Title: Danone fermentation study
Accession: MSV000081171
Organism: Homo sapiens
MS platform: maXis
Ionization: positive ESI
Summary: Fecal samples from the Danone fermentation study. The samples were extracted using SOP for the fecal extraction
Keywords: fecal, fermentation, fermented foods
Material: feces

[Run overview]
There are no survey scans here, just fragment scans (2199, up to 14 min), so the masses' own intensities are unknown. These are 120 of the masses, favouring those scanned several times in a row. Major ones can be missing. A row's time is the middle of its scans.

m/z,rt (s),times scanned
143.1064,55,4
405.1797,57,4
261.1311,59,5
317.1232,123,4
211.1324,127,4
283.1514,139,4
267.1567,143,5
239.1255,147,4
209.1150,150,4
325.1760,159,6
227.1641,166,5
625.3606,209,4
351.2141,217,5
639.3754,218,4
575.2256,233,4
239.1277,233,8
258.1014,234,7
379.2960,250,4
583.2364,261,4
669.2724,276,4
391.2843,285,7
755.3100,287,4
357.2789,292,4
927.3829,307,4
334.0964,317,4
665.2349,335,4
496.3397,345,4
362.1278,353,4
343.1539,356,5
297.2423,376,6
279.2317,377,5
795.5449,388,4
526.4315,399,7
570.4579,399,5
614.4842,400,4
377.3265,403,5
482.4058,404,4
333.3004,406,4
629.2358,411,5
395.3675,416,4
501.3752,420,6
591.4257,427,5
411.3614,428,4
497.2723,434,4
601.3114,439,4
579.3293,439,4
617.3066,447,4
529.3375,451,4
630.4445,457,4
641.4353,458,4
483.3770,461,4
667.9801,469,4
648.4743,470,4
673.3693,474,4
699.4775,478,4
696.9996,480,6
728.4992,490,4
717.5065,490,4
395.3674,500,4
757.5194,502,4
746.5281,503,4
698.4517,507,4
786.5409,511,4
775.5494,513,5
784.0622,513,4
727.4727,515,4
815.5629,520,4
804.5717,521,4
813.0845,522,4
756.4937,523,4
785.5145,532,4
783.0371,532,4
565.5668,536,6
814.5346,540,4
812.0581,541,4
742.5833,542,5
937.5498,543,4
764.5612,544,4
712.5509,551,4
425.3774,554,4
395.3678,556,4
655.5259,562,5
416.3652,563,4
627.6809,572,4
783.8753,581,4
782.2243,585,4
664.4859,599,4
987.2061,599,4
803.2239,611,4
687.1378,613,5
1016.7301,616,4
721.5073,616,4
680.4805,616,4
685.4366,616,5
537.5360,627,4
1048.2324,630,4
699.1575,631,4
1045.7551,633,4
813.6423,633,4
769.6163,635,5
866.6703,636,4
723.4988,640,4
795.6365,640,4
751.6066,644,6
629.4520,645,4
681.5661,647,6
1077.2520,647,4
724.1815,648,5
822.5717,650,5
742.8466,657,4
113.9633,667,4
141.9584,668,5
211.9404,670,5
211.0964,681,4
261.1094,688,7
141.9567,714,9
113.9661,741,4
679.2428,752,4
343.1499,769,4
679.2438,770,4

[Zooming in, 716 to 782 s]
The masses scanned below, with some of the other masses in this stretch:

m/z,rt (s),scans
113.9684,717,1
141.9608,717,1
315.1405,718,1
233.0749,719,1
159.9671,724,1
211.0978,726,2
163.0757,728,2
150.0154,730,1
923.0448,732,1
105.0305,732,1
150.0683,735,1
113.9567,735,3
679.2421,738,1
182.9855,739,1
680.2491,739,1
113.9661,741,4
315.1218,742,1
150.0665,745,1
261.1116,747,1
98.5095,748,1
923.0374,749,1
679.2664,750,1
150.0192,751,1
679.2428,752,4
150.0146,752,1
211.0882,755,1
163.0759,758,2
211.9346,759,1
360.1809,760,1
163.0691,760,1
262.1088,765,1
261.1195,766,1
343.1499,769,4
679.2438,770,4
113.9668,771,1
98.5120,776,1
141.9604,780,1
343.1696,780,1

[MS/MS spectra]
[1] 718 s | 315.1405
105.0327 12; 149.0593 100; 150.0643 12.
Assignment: Ranked ion formulas (unconfirmed): C13H24NaO7+ 0.28. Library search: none.

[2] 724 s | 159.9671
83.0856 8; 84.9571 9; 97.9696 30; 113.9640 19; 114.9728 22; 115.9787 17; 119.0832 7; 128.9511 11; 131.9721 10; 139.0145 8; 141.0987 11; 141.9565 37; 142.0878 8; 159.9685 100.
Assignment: Reads as inorganic or metal-containing ion. Estimated probability 0.80.

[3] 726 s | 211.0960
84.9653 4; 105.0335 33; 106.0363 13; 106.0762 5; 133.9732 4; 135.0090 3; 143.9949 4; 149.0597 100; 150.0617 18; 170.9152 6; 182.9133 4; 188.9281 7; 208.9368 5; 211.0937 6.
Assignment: [M+H]+ of C11H14O4, probably 2-(2-Hydroxyethoxy)ethyl benzoate, O=C(OCCOCCO)c1ccccc1. Estimated probability 0.73. Class: Benzene and substituted derivatives. This scan alone may not settle the call.
Possible structures for C11H14O4 [M+H]+ (probability): 2-(2-Hydroxyethoxy)ethyl benzoate, O=C(OCCOCCO)c1ccccc1: 73%; none of these: 27%
Peak assignments: 105.0335 C7H5O+ benzoyl; 149.0597 C9H9O2+ (loss of C2H6O2); 211.0937 C11H15O4+ (precursor)

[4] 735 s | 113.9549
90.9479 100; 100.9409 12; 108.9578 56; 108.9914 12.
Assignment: Reads as inorganic or metal-containing ion. This scan alone may not settle the call. Estimated probability 0.62.

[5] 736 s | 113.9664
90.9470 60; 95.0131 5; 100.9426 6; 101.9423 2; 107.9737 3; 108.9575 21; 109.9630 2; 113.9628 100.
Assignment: Reads as inorganic or metal-containing ion. This scan alone may not settle the call. Estimated probability 0.78.

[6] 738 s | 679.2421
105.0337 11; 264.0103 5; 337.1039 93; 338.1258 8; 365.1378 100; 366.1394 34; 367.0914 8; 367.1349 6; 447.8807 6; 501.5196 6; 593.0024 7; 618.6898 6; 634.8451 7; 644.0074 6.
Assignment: Best ion formula, uncertain: C35H35N8O5S+. Estimated probability 0.58.
Peak assignments: 105.0337 C7H5O+

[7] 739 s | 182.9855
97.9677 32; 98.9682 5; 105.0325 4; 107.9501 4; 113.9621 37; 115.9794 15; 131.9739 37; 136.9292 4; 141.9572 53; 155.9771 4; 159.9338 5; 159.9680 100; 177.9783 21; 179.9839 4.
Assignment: Reads as inorganic or metal-containing ion. Estimated probability 0.80.

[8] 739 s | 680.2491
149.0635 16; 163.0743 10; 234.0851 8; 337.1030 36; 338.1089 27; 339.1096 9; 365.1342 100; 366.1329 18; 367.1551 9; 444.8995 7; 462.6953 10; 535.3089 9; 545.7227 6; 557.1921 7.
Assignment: Best ion formula, uncertain: C35H35N8O5S+. What was isolated is the M+1 isotope of that ion. Estimated probability 0.56.

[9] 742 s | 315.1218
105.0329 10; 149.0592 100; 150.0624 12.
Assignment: Likely Diethylene glycol dibenzoate, O=C(OCCOCCOC(=O)c1ccccc1)c1ccccc1 or a close isomer (C18H18O5, [M+H]+). Estimated probability 0.89.
Possible structures for C18H18O5 [M+H]+ (probability): Diethylene glycol dibenzoate, O=C(OCCOCCOC(=O)c1ccccc1)c1ccccc1: 42%; none of these: 58%
Peak assignments: 105.0329 C7H5O+; 149.0592 C9H9O2+ (loss of C9H10O3)

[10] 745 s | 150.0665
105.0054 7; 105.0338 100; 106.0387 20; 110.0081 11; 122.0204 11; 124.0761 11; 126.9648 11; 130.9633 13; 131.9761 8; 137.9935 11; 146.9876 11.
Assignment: Composition C7H8N3O+; not identified further. This scan alone may not settle the call.

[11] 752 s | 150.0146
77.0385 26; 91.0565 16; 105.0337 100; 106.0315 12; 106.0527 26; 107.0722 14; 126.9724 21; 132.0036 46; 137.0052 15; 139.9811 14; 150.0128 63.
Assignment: Precursor loses H2O to 132.0036. By mass alone: 77.0385 C6H5+. No confident formula. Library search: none.

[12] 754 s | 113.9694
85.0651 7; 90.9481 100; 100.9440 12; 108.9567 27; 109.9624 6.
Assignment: Reads as inorganic or metal-containing ion. This scan alone may not settle the call. Estimated probability 0.66.

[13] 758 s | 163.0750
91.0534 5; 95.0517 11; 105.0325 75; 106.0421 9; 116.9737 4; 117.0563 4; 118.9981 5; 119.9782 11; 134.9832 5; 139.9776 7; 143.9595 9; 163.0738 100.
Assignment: Best ion formula, uncertain: C10H11O2+. Estimated probability 0.66.
Possible structures for C10H10O2 [M+H]+ (probability): Benzoylacetone, CC(=O)CC(=O)c1ccccc1: 44%; Allyl benzoate, C=CCOC(=O)c1ccccc1: 4%; none of these: 52%
Peak assignments: 91.0534 C7H7+ (loss of C3H4O2); 105.0325 C7H5O+ (loss of C3H6O); 106.0421 C7H6O+•; 163.0738 C10H11O2+ (precursor)

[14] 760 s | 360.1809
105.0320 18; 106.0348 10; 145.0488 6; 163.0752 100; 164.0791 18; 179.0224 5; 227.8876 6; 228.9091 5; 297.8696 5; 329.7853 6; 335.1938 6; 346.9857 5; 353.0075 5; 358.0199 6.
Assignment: Likely Di(propylene glycol) dibenzoate, CC(COCC(C)OC(=O)c1ccccc1)OC(=O)c1ccccc1 or a close isomer (C20H22O5, [M+NH4]+). Estimated probability 0.79. Class: Benzene and substituted derivatives. This scan alone may not settle the call.
Possible structures for C20H22O5 [M+NH4]+ (probability): Di(propylene glycol) dibenzoate, CC(COCC(C)OC(=O)c1ccccc1)OC(=O)c1ccccc1: 46%; 2-(2-benzoyloxypropoxy)propyl benzoate, CC(COC(=O)c1ccccc1)OCC(C)OC(=O)c1ccccc1: 19%; 2-(1-benzoyloxypropan-2-yloxy)propyl benzoate, CC(COC(=O)c1ccccc1)OC(C)COC(=O)c1ccccc1: 9%; 3-(3-benzoyloxypropoxy)propyl benzoate, O=C(OCCCOCCCOC(=O)c1ccccc1)c1ccccc1: 8%; none of these: 18%
Peak assignments: 145.0488 C6H9O4+; 163.0752 C10H11O2+ (loss of C10H15NO3)

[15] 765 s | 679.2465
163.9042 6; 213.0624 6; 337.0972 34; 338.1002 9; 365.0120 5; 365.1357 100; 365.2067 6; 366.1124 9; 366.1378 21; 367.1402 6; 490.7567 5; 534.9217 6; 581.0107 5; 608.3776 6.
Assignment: Ion C35H35N8O5S+, likely [M+H]+ of C35H34N8O5S; structure open. This scan alone may not settle the call. Estimated probability 0.74.
Possible structures for C35H34N8O5S [M+H]+ (probability): [C-]#[N+]C(=Cc1cc2c(s1)-c1ccc(N(C)CCOC(=O)NCc3ccc(COc4nc(N)nc5nc[nH]c45)cc3)cc1C2(C)C)C(=O)OC: 24%; COC(=O)C(C#N)=Cc1cc2c(s1)-c1ccc(N(C)CCOC(=O)NCc3ccc(COc4nc(N)nc5nc[nH]c45)cc3)cc1C2(C)C: 12%; none of these: 64%

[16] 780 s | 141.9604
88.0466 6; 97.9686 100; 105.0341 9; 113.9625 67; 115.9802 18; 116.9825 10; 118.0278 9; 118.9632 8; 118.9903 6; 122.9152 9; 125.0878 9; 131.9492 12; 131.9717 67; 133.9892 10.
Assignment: Reads as inorganic or metal-containing ion. Estimated probability 0.80.

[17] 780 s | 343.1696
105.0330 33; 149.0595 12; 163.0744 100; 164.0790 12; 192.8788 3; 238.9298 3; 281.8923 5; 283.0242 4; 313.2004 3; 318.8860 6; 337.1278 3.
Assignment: Ranked ion formulas (unconfirmed): C24H23O2+ 0.31. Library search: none.

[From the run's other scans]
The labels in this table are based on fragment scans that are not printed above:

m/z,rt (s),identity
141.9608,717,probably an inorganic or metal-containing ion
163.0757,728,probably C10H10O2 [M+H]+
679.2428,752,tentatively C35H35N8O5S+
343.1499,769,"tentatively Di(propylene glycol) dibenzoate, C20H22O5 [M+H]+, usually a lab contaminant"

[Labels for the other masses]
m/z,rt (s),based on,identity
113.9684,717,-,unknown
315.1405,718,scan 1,unknown
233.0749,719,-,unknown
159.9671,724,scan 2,probably an inorganic or metal-containing ion
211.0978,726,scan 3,"likely 2-(2-Hydroxyethoxy)ethyl benzoate, C11H14O4 [M+H]+, usually a lab contaminant"
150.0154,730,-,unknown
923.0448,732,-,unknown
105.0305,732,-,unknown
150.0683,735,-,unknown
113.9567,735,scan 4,probably an inorganic or metal-containing ion
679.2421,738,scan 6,tentatively C35H35N8O5S+
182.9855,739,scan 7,probably an inorganic or metal-containing ion
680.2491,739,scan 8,perhaps an isotope peak of C35H35N8O5S+
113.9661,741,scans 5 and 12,probably an inorganic or metal-containing ion
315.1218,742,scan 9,"likely Diethylene glycol dibenzoate or an isomer, C18H18O5 [M+H]+, usually a lab contaminant"
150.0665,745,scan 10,probably C7H8N3O+
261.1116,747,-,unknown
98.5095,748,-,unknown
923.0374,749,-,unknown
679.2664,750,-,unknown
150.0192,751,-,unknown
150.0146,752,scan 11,unknown
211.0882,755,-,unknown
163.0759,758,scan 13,tentatively C10H11O2+
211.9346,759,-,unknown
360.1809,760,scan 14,"likely Di(propylene glycol) dibenzoate or an isomer, C20H22O5 [M+NH4]+, usually a lab contaminant"
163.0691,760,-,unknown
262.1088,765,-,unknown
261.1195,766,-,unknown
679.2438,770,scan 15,probably C35H34N8O5S [M+H]+
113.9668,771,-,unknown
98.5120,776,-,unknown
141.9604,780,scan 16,probably an inorganic or metal-containing ion
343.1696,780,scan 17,unknown